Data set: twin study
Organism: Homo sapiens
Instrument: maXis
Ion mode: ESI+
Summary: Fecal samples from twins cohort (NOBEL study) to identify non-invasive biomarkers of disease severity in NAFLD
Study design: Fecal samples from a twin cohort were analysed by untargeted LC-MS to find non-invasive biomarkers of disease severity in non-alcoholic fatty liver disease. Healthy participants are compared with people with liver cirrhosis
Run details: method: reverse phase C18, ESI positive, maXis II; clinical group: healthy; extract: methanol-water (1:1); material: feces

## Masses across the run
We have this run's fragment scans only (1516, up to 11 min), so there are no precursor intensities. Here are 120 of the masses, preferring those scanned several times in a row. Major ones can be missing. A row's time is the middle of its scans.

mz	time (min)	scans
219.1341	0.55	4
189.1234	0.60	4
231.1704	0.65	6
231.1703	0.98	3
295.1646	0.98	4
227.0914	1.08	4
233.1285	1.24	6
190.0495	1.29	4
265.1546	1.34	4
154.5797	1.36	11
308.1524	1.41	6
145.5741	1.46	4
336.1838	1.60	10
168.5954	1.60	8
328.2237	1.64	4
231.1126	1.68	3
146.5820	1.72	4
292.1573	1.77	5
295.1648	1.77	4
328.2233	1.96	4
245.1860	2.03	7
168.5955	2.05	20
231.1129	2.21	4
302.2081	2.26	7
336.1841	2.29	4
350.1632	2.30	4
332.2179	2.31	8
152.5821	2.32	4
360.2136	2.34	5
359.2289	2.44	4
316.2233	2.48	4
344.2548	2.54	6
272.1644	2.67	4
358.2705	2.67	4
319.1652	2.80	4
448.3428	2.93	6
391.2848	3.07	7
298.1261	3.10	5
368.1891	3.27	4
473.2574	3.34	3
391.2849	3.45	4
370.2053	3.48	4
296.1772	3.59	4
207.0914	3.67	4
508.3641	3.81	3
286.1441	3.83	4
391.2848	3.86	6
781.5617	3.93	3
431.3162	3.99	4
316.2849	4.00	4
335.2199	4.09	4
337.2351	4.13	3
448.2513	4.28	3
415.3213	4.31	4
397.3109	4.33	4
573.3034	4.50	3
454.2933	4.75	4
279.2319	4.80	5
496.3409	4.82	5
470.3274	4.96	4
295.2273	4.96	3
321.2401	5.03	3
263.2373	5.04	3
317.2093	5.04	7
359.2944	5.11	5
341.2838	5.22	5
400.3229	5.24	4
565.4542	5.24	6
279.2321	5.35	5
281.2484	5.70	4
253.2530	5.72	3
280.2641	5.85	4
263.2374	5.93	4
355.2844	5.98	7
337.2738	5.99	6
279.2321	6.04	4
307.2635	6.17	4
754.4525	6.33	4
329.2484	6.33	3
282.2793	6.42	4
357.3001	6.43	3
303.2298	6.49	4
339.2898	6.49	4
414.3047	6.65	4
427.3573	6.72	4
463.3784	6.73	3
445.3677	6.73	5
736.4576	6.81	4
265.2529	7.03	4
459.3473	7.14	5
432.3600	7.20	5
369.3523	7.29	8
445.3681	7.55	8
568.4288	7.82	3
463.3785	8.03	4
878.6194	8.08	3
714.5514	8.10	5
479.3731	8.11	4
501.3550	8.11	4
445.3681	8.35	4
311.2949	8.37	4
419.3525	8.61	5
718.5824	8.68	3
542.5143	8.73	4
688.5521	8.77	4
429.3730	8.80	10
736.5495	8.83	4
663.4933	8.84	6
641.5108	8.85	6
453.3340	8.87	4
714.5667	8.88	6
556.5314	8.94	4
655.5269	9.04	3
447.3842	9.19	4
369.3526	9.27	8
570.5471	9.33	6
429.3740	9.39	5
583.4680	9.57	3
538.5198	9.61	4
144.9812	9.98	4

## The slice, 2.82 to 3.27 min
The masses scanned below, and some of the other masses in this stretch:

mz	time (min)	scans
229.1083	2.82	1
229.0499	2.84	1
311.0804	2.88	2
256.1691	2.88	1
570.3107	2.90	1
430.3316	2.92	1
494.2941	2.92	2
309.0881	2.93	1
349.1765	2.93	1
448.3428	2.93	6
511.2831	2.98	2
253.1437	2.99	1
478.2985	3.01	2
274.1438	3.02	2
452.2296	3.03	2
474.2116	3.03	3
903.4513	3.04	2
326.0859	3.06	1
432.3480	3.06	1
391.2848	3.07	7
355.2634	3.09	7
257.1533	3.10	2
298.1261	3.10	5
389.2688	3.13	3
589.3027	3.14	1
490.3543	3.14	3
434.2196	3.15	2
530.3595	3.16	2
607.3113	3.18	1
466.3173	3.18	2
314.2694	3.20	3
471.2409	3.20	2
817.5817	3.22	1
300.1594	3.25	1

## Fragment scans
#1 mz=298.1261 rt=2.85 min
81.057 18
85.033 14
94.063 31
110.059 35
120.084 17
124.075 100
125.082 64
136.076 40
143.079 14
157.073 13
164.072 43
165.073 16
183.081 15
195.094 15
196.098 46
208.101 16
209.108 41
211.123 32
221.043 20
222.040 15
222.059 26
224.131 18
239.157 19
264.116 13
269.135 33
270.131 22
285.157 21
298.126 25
Ion formula probably C18H20NOS+. Much of the strong signal is not assigned to this ion.

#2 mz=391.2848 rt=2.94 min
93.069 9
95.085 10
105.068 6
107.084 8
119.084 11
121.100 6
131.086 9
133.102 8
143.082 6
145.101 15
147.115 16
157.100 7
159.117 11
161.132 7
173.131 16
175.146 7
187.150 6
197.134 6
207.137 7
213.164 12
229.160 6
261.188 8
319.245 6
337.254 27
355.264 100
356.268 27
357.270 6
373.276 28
Composition C24H39O4+; not identified further. This scan alone may not settle the call.

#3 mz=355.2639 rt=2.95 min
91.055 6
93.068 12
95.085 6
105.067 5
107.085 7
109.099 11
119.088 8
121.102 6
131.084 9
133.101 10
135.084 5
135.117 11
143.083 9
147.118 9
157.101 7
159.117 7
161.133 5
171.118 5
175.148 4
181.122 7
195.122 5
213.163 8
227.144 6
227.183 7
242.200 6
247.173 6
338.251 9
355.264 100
Composition C24H35O2+; not identified further.

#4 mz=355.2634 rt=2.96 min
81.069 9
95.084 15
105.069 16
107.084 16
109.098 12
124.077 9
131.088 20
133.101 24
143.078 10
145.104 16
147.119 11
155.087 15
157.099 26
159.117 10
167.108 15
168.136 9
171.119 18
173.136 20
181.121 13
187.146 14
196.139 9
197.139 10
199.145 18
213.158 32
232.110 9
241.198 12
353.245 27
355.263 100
Composition C24H35O2+; not identified further.

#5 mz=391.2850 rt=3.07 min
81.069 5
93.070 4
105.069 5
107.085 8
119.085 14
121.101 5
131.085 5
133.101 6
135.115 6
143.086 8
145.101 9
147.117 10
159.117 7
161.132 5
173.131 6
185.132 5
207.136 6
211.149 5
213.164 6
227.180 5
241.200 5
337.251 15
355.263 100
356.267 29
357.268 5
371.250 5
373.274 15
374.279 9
Likely cholic acid, CC(CCC(=O)O)C1CCC2C3C(O)CC4CC(O)CCC4(C)C3CC(O)C12C or a close isomer (C24H40O5, [M+H-H2O]+). (p = 0.75).
Fragment ions: 355.263 C24H35O2+ (loss of 2 H2O) | 337.251 C24H33O+ (loss of 3 H2O) | 213.164 C16H21+ | 185.132 C14H17+ | 173.131 C13H17+ | 161.132 C12H17+ | 159.117 C12H15+ | 147.117 C11H15+ | 145.101 C11H13+ | 143.086 C11H11+ | 133.101 C10H13+ | 131.085 C10H11+ | 121.101 C9H13+ | 119.085 C9H11+ | 107.085 C8H11+ | 105.069 C8H9+ | 93.070 C7H9+ | 81.069 C6H9+
Candidates, with the chance of each: cholic acid, CC(CCC(=O)O)C1CCC2C3C(O)CC4CC(O)CCC4(C)C3CC(O)C12C as [M+H-H2O]+, p=0.36 | CC(CCC(=O)O)C1CCC2C3CCC4CC(O)CCC4(C)C34OC4CC12C as [M+H]+, p=0.04 | 3beta-Hydroxy-11-oxo-5beta-cholan-24-oic Acid, CC(CCC(=O)O)C1CCC2C3CCC4CC(O)CCC4(C)C3C(=O)CC12C as [M+H]+, p=0.04 | CC(CCC(=O)O)C1CCC2C3C(O)CC4CC(O)CCC4(C)C3C(O)CC12C as [M+H-H2O]+, p=0.04 | 3alpha,12alpha,15alpha-Trihydroxy-5beta-cholan-24-oic Acid, CC(CCC(=O)O)C1CC(O)C2C3CCC4CC(O)CCC4(C)C3CC(O)C12C as [M+H-H2O]+, p=0.04 | none of these, p=0.48

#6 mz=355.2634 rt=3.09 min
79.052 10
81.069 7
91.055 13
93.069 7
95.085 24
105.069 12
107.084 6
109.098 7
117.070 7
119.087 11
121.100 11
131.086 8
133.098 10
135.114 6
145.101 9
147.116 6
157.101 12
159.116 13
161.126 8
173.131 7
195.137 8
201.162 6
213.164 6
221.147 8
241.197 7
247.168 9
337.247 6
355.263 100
Composition C24H35O2+; not identified further. Possibly formed in the source.

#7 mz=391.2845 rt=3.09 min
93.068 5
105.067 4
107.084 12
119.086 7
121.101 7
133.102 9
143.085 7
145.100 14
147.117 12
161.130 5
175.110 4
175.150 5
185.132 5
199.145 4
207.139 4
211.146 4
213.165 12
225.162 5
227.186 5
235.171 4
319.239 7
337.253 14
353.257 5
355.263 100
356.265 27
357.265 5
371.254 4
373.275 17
Composition C24H39O4+; not identified further. (p = 0.98). Likely class: Steroids and steroid derivatives. This scan alone may not settle the call.
Fragment ions: 355.263 C24H35O2+ (loss of 2 H2O) | 185.132 C14H17+ | 175.110 C12H15O+ | 147.117 C11H15+ | 145.100 C11H13+ | 143.085 C11H11+ | 121.101 C9H13+ | 119.086 C9H11+

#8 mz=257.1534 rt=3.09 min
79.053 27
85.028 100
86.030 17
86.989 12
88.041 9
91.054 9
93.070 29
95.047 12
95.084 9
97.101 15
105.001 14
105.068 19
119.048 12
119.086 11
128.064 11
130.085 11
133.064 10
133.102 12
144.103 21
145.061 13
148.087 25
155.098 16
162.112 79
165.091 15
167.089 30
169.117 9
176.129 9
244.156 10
Ion formula probably C17H21O2+. This scan alone may not settle the call. Much of the strong signal is not assigned to this ion.

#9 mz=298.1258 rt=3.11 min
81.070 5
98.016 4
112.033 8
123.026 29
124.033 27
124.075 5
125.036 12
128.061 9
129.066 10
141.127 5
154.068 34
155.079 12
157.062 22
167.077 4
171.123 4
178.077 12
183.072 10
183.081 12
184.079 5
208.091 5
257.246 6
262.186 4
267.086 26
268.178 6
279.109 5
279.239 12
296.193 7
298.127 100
Small ions: 141.127 C9H17O+, 124.075 C7H10NO+, 81.070 C6H9+. Candidate ion formulas, none certain: C18H20NOS+, score 0.41.

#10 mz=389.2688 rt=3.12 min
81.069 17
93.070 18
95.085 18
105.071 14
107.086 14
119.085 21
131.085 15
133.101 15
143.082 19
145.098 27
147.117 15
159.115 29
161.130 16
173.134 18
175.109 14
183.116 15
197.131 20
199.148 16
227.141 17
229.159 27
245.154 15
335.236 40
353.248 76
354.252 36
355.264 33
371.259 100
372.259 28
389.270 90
Mass differences fit 3 H2O to 335.236. Small ions: 133.101 C10H13+, 131.085 C10H11+, 119.085 C9H11+, 95.085 C7H11+, 93.070 C7H9+, 81.069 C6H9+.

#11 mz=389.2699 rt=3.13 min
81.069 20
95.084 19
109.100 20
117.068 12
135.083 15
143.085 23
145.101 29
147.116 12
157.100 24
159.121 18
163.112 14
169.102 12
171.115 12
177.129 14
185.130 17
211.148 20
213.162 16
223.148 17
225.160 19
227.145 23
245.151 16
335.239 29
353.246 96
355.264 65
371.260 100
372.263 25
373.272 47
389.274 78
Small ions: 163.112 C11H15O+, 147.116 C11H15+, 143.085 C11H11+, 81.069 C6H9+.

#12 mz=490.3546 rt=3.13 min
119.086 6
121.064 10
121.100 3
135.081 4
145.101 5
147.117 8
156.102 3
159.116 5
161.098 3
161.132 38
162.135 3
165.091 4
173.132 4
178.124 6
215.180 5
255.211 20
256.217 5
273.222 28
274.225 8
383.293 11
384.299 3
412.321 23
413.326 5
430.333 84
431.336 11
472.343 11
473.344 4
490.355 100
Mass differences fit H2O to 472.343, C2H4O2 to 430.333. Small ions: 173.132 C13H17+, 161.132 C12H17+, 159.116 C12H15+, 145.101 C11H13+, 119.086 C9H11+.

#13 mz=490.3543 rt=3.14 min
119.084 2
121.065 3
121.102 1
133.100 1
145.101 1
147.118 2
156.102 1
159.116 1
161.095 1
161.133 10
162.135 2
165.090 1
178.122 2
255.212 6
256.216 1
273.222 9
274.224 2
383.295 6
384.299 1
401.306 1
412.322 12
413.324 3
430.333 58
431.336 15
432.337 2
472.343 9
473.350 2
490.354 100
Mass differences fit H2O to 472.343, C2H4O2 to 430.333. Small ions: 121.065 C8H9O+.

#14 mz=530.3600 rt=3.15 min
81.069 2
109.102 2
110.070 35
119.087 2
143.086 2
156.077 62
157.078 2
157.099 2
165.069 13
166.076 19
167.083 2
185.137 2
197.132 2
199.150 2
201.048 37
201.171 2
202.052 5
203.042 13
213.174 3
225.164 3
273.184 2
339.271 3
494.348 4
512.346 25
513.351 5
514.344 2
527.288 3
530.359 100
C30H48N3O5+; most likely C30H47N3O5 as [M+H]+. No structure assigned. (p = 0.77).
Fragment ions: 530.359 precursor | 512.346 C30H46N3O4+ (loss of H2O) | 166.076 C13H10+• | 165.069 C13H9+ | 156.077 C6H10N3O2+ | 110.070 C5H8N3+

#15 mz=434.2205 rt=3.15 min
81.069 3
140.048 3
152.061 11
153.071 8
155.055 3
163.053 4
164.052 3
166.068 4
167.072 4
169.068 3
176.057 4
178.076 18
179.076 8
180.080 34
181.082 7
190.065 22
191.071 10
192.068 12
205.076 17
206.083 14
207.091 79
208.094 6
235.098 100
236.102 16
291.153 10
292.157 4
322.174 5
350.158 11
Composition C24H28N5O3+; not identified further. (p = 0.95).
Fragment ions: 235.098 C14H11N4+ | 207.091 C14H11N2+ | 206.083 C14H10N2+• | 205.076 C14H9N2+ | 192.068 C13H8N2+• | 180.080 C13H10N+ | 176.057 C7H6N5O+ | 163.053 C13H7+ | 152.061 C12H8+•

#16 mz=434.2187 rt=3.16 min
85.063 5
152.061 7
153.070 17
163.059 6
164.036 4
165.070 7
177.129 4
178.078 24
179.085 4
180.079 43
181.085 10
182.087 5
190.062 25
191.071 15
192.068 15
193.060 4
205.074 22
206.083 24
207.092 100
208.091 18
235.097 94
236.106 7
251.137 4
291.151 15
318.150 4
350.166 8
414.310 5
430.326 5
Ion formula probably C24H28N5O3+. Another ion of the same compound would help confirm this. (p = 0.52).
Fragment ions: 236.106 C16H14NO+ | 235.097 C14H11N4+ | 206.083 C14H10N2+• | 205.074 C14H9N2+ | 193.060 C9H9N2O3+ | 192.068 C13H8N2+• | 190.062 C11H10O3+• | 181.085 C10H13O3+ | 179.085 C14H11+ | 178.078 C14H10+• | 153.070 C12H9+

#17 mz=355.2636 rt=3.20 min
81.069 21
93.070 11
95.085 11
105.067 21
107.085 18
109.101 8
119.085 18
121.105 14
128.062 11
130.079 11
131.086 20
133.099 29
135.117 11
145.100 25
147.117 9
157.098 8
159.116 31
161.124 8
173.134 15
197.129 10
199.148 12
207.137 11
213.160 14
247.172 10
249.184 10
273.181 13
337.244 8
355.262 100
Composition C24H35O2+; not identified further.

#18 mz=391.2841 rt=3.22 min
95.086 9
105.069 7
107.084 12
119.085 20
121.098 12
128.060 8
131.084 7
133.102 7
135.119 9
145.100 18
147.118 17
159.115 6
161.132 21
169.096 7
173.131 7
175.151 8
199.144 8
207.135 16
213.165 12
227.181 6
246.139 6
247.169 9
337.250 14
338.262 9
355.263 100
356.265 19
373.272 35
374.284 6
Composition C24H39O4+; not identified further. This scan alone may not settle the call. (p = 0.98).
Fragment ions: 373.272 C24H37O3+ (loss of H2O) | 355.263 C24H35O2+ (loss of 2 H2O) | 247.169 C16H23O2+ | 173.131 C13H17+ | 161.132 C12H17+ | 131.084 C10H11+ | 119.085 C9H11+ | 105.069 C8H9+ | 95.086 C7H11+
Candidates, with the chance of each: 3a,7k-chenodeoxy-cholic-acid, CC(CCC(=O)O)C1CCC2C3C(=O)CC4CC(O)CCC4(C)C3CCC12C as [M+H]+, p=0.04 | 3beta-Hydroxy-11-oxo-5beta-cholan-24-oic Acid, CC(CCC(=O)O)C1CCC2C3CCC4CC(O)CCC4(C)C3C(=O)CC12C as [M+H]+, p=0.03 | Muricholic acid, CC(CCC(=O)O)C1CCC2C3C(O)C(O)C4CC(O)CCC4(C)C3CCC12C as [M+H-H2O]+, p=0.03 | none of these, p=0.90

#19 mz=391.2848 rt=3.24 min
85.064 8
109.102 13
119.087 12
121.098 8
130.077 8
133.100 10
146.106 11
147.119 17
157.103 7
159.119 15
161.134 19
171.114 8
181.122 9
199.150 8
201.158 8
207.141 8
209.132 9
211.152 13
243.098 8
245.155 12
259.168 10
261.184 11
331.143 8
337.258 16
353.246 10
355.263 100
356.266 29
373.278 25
C24H39O4+; most likely C24H38O4 as [M+H]+. No structure assigned.

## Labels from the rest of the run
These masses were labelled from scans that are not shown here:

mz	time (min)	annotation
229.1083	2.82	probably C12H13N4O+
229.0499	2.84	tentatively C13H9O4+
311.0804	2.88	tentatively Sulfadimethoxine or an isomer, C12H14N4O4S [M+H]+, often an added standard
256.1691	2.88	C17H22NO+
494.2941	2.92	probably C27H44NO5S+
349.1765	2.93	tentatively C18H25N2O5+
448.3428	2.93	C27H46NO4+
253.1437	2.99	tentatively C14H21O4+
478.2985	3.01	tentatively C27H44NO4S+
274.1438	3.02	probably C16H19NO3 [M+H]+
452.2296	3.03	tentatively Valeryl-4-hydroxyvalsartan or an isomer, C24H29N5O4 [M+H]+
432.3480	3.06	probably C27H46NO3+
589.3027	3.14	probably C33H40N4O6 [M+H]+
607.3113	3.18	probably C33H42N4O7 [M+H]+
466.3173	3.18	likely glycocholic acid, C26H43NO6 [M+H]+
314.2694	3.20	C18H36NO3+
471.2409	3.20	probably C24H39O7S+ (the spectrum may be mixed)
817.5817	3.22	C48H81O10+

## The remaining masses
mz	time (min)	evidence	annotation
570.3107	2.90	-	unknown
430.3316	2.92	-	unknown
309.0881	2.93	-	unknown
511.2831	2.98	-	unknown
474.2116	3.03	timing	probably [M+Na]+ of the molecule that gives 452.2296 (tentatively Valeryl-4-hydroxyvalsartan or an isomer)
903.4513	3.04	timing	probably [2M+H]+ of the molecule that gives 452.2296 (tentatively Valeryl-4-hydroxyvalsartan or an isomer)
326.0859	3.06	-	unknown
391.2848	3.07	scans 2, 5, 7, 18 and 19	likely cholic acid or an isomer, C24H40O5 [M+H-H2O]+
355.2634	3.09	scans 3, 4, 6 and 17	probably C24H35O2+
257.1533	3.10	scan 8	tentatively C17H21O2+ (the spectrum may be mixed)
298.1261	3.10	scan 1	tentatively C18H20NOS+ (the spectrum may be mixed)
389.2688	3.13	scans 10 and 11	unknown
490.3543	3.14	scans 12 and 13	unknown
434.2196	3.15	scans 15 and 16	C24H28N5O3+
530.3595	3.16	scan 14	probably C30H47N3O5 [M+H]+
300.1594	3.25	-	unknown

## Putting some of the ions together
- At 3.03 min, 3 masses probably come from one molecule, tentatively Valeryl-4-hydroxyvalsartan or an isomer (C24H29N5O4): 452.2296 [M+H]+, 474.2116 [M+Na]+ and 903.4513 [2M+H]+.